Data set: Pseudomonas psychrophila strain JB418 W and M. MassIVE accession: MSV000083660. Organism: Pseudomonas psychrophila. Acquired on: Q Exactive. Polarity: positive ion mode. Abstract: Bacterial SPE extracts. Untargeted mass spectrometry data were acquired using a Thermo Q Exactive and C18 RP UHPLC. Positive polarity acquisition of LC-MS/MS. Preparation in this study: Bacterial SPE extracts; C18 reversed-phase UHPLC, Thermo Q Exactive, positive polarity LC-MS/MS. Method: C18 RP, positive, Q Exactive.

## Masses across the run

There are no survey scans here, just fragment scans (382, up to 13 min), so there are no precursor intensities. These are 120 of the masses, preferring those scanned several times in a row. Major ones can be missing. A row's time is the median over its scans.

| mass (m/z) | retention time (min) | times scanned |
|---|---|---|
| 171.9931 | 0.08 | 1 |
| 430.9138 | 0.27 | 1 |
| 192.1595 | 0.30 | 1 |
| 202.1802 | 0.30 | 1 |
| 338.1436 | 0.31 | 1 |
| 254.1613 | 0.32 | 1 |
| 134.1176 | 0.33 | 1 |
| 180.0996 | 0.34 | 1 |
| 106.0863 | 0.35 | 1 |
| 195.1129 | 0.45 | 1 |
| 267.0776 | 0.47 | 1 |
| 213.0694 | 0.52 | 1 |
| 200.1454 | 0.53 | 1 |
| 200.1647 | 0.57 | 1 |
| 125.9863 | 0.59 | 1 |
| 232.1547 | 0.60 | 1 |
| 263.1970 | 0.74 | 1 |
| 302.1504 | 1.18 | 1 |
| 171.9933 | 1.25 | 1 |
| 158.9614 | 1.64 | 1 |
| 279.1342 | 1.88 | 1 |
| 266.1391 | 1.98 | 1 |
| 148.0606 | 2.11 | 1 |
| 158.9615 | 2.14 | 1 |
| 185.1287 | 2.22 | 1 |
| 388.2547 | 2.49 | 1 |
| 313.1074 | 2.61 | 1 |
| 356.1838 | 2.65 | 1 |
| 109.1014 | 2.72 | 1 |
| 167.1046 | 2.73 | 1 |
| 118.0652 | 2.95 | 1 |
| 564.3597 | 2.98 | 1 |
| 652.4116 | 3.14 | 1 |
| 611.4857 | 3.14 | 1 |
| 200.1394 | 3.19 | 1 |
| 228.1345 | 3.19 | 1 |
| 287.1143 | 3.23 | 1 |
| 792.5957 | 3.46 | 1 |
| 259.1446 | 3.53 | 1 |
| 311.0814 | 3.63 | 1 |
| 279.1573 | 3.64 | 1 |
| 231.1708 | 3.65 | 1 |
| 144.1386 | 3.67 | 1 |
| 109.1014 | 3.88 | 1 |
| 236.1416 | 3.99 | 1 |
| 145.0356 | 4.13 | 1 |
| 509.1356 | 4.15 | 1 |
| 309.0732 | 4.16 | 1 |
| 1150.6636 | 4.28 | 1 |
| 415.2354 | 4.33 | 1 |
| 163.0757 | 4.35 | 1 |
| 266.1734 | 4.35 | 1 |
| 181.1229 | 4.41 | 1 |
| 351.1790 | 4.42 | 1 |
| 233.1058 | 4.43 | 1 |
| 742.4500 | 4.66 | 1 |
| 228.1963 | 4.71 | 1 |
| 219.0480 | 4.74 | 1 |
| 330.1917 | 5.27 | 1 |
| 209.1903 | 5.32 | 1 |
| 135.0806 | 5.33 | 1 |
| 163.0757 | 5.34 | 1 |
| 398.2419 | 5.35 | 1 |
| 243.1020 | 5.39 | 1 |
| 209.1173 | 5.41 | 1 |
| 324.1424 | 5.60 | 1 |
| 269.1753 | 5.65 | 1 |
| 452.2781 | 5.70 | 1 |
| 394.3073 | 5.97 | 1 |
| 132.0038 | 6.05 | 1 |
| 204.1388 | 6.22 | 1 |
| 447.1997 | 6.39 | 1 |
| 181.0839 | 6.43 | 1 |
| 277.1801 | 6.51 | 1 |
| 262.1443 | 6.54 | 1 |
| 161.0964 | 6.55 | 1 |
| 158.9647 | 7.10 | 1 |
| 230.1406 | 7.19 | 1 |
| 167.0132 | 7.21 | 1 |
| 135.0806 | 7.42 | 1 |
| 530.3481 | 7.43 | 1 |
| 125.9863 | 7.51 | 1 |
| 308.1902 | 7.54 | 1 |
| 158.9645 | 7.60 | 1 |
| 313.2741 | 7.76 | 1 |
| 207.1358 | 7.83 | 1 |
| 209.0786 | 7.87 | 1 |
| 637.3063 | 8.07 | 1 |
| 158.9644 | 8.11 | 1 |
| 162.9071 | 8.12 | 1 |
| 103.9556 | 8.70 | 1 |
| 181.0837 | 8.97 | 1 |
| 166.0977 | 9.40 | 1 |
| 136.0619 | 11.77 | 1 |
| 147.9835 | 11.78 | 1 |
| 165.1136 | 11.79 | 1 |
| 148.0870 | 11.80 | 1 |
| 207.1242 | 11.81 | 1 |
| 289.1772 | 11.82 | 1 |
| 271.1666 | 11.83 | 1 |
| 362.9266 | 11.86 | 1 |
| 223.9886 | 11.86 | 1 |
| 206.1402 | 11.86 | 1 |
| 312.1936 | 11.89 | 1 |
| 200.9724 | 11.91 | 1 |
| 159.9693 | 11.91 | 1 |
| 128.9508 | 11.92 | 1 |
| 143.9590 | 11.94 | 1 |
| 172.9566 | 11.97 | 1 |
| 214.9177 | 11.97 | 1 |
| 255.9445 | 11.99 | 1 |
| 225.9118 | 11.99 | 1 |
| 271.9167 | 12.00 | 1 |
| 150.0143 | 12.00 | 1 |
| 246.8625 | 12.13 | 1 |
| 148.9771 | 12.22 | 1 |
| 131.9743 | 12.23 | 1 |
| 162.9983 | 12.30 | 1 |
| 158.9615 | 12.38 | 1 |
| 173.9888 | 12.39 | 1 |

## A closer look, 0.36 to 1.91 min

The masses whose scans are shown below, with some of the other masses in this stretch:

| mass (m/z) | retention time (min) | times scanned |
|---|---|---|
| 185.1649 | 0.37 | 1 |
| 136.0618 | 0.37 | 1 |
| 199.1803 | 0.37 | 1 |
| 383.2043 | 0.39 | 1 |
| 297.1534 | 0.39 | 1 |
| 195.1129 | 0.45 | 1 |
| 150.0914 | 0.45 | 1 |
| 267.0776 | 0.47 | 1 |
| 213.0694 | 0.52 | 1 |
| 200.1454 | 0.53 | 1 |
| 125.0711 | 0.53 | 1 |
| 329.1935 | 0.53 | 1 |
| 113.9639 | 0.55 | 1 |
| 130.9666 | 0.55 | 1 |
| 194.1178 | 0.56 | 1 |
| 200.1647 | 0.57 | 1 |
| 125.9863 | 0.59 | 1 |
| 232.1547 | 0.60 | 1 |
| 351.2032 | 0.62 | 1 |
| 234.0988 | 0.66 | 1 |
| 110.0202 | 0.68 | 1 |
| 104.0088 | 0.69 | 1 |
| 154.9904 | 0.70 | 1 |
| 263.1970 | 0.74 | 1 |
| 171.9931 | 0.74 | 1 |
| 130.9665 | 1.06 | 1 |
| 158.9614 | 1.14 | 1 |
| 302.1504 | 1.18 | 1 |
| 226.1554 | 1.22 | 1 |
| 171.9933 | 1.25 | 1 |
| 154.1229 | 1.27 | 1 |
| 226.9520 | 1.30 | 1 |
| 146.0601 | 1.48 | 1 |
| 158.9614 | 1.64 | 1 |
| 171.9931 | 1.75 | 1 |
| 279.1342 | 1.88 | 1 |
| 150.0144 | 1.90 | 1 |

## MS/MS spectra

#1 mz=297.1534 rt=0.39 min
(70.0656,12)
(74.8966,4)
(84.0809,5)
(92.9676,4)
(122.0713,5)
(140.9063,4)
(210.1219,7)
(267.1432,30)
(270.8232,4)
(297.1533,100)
Best ion formula, uncertain: C11H22N4NaO4+. Estimated probability 0.50.
Peak formulas, by exact mass:
  297.1533 precursor
  267.1432 C10H20N4NaO3+ (loss of CH2O)
  210.1219 C8H17N3NaO2+ (loss of C3H5NO2)
  122.0713 C6H8N3+
  84.0809 C5H10N+
  70.0656 C4H8N+

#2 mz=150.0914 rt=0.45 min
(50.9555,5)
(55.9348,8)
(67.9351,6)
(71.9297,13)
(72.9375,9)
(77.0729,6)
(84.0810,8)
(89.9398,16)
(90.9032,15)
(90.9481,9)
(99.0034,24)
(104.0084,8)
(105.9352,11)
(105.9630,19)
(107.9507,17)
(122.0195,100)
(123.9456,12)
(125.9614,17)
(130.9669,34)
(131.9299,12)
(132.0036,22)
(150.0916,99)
Best ion formula, uncertain: C9H12NO+.

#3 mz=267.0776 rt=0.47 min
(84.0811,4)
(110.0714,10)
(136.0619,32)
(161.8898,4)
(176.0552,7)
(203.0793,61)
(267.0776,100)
Best ion formula, uncertain: C10H16N2NaO3S+. Estimated probability 0.66.
Structure candidates for C10H16N2O3S [M+Na]+, most likely first:
  Cyclo(L-Pro-OMet), C[S+]([O-])CCC1NC(=O)C2CCCN2C1=O: 0.50
  not listed: 0.50
Peak formulas, by exact mass:
  267.0776 precursor
  203.0793 C9H12N2NaO2+ (loss of CH4OS)
  176.0552 C7H9N2NaO2+•
  84.0811 C5H10N+

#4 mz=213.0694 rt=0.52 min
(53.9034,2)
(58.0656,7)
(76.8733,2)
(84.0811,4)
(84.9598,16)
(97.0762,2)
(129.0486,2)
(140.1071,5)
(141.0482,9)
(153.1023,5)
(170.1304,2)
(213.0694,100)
Fragments with one fitting formula: 153.1023 C8H13N2O+, 97.0762 C5H9N2+, 84.0811 C5H10N+, 58.0656 C3H8N+. No formula scored well. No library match.

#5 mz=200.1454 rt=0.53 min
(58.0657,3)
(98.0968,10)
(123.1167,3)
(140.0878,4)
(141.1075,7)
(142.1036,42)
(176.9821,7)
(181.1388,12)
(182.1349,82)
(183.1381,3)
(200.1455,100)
Precursor loses H2O to 182.1349. Fragments with one fitting formula: 98.0968 C6H12N+. No formula scored well. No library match.

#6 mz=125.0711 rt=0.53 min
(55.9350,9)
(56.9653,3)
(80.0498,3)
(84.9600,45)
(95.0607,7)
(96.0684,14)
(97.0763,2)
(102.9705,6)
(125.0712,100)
Ion C6H9N2O+, likely [M+H]+ of C6H8N2O; structure open.

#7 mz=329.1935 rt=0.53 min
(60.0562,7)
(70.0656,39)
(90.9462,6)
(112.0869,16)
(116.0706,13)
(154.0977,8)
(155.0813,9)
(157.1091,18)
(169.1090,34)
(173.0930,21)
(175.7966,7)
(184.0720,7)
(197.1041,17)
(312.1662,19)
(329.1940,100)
Tentatively Arg-Gly-Pro, NC(N)=NCCCC(N)C(=O)NCC(=O)N1CCCC1C(=O)O or a related isomer (C13H24N6O4, [M+H]+). Estimated probability 0.63. Likely class: Polypeptides.
Peak formulas, by exact mass:
  329.1940 precursor
  312.1662 C13H22N5O4+ (loss of NH3)
  197.1041 C8H13N4O2+
  184.0720 C7H10N3O3+
  173.0930 C7H13N2O3+
  169.1090 C7H13N4O+
  157.1091 C6H13N4O+
  155.0813 C7H11N2O2+
  154.0977 C7H12N3O+
  116.0706 C5H10NO2+
  112.0869 C5H10N3+
  70.0656 C4H8N+

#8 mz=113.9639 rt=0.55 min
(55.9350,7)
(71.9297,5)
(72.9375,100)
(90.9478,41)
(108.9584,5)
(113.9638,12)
Reads as inorganic or metal-containing ion. Estimated probability 0.80.

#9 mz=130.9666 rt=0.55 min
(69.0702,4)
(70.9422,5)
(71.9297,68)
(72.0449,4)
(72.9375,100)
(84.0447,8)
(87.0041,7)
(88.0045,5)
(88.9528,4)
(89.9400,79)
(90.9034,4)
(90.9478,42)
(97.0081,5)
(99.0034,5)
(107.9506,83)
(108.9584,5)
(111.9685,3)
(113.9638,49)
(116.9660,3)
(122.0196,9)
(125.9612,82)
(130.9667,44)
Reads as inorganic or metal-containing ion. Estimated probability 0.80.

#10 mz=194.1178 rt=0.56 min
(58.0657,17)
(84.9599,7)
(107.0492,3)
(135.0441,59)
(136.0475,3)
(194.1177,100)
[M]+ of C11H16NO2; best candidate, uncertain: (4-carboxyphenyl)methyl-trimethylazanium, C[N+](C)(C)Cc1ccc(C(=O)O)cc1. Estimated probability 0.57.
Structure candidates for C11H16NO2 [M]+, most likely first:
  (4-carboxyphenyl)methyl-trimethylazanium, C[N+](C)(C)Cc1ccc(C(=O)O)cc1: 0.57
  (3-carboxyphenyl)methyl-trimethylazanium, C[N+](C)(C)Cc1cccc(C(=O)O)c1: 0.06
  not listed: 0.37
Peak formulas, by exact mass:
  194.1177 precursor
  135.0441 C8H7O2+ (loss of C3H9N)
  107.0492 C7H7O+ (loss of C4H9NO)
  58.0657 C3H8N+

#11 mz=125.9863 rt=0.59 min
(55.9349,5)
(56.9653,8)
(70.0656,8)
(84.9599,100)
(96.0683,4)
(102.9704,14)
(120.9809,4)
Reads as calcium adduct ion (CaC3H4NO2+). Estimated probability 0.65.

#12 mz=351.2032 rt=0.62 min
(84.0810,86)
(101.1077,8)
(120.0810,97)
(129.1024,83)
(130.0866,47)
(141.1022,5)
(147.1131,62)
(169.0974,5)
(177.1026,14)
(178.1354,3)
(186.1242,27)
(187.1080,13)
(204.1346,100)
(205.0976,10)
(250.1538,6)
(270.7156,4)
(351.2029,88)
Tentatively phenylalanylglycyllysine, NCCCCC(NC(=O)CNC(=O)C(N)Cc1ccccc1)C(=O)O or a related isomer (C17H26N4O4, [M+H]+). Estimated probability 0.66. Likely class: Polypeptides.
Peak formulas, by exact mass:
  351.2029 precursor
  205.0976 C11H13N2O2+
  204.1346 C8H18N3O3+
  187.1080 C8H15N2O3+
  186.1242 C8H16N3O2+
  177.1026 C10H13N2O+
  169.0974 C8H13N2O2+
  147.1131 C6H15N2O2+
  141.1022 C7H13N2O+
  130.0866 C6H12NO2+
  129.1024 C6H13N2O+
  120.0810 C8H10N+
  101.1077 C5H13N2+
  84.0810 C5H10N+

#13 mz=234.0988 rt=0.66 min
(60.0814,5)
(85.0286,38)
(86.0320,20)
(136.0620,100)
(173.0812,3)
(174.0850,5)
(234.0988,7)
Best ion formula, uncertain: C10H12N5O2+. Estimated probability 0.78.
Peak formulas, by exact mass:
  234.0988 precursor
  136.0620 C5H6N5+ (loss of C5H6O2)
  85.0286 C4H5O2+

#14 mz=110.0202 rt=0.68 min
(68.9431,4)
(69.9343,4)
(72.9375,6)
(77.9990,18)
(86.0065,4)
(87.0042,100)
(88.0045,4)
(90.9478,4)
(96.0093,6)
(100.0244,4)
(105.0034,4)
Reads as inorganic or metal-containing ion. Estimated probability 0.92.

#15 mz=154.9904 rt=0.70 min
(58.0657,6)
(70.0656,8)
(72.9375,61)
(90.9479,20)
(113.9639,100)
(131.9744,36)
Reads as inorganic or metal-containing ion. Estimated probability 0.80.

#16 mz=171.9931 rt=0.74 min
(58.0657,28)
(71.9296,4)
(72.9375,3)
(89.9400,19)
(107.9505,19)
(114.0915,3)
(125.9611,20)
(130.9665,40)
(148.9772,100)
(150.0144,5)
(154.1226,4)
Reads as inorganic or metal-containing ion. Estimated probability 0.80.

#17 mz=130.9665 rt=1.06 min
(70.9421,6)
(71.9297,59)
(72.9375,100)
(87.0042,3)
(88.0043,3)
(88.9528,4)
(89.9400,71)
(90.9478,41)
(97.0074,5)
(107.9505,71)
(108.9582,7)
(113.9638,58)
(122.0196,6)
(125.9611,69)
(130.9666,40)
Reads as inorganic or metal-containing ion. Estimated probability 0.80.

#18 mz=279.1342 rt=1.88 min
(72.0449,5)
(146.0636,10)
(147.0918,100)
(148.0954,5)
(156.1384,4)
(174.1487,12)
Best ion formula, uncertain: C14H19N2O4+. Estimated probability 0.70.
Structure candidates for C14H18N2O4 [M+H]+, most likely first:
  alpha-ribazole, Cc1cc2ncn(C3OC(CO)C(O)C3O)c2cc1C: 0.50
  not listed: 0.50
Peak formulas, by exact mass:
  147.0918 C9H11N2+
  72.0449 C3H6NO+

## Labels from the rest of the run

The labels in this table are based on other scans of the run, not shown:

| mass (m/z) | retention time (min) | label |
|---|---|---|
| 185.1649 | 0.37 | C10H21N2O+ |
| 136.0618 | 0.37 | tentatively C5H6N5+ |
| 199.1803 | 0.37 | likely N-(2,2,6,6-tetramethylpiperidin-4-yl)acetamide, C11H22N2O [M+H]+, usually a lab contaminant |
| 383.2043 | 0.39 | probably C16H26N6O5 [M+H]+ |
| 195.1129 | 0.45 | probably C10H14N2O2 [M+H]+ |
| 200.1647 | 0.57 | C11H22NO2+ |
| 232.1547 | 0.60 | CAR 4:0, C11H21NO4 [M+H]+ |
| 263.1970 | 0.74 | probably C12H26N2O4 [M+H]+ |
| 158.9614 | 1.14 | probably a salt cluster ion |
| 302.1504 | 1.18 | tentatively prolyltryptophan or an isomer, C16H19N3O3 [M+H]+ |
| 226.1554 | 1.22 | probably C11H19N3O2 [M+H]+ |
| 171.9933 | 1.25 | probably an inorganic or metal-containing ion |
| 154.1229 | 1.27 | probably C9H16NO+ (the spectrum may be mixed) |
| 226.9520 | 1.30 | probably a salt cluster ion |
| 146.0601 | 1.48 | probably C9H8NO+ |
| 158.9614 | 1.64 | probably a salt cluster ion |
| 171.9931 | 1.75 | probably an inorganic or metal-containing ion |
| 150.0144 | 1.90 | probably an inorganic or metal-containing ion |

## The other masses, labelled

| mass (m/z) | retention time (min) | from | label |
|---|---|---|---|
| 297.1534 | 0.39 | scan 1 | tentatively C11H22N4NaO4+ |
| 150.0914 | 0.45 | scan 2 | tentatively C9H12NO+ |
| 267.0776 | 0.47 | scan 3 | tentatively C10H16N2NaO3S+ |
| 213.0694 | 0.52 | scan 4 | no label |
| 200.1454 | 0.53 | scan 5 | no label |
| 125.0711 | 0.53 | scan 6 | probably C6H8N2O [M+H]+ |
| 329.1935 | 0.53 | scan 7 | tentatively Arg-Gly-Pro or an isomer, C13H24N6O4 [M+H]+ |
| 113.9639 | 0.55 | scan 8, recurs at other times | probably an inorganic or metal-containing ion (perhaps background, or a peak's tail) |
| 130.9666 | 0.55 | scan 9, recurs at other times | probably an inorganic or metal-containing ion (perhaps background, or a peak's tail) |
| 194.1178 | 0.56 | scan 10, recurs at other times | tentatively (4-carboxyphenyl)methyl-trimethylazanium, C11H16NO2 [M]+, usually a lab contaminant (perhaps background, or a peak's tail) |
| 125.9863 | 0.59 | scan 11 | probably a calcium adduct ion |
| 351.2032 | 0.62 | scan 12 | tentatively phenylalanylglycyllysine or an isomer, C17H26N4O4 [M+H]+ |
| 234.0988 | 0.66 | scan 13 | tentatively C10H12N5O2+ |
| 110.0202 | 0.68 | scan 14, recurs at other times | probably an inorganic or metal-containing ion (perhaps background, or a peak's tail) |
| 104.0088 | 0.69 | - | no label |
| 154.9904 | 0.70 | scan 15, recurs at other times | probably an inorganic or metal-containing ion (perhaps background, or a peak's tail) |
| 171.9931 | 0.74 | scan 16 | probably an inorganic or metal-containing ion |
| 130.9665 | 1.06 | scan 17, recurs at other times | probably an inorganic or metal-containing ion (perhaps background, or a peak's tail) |
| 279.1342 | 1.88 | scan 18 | tentatively C14H19N2O4+ |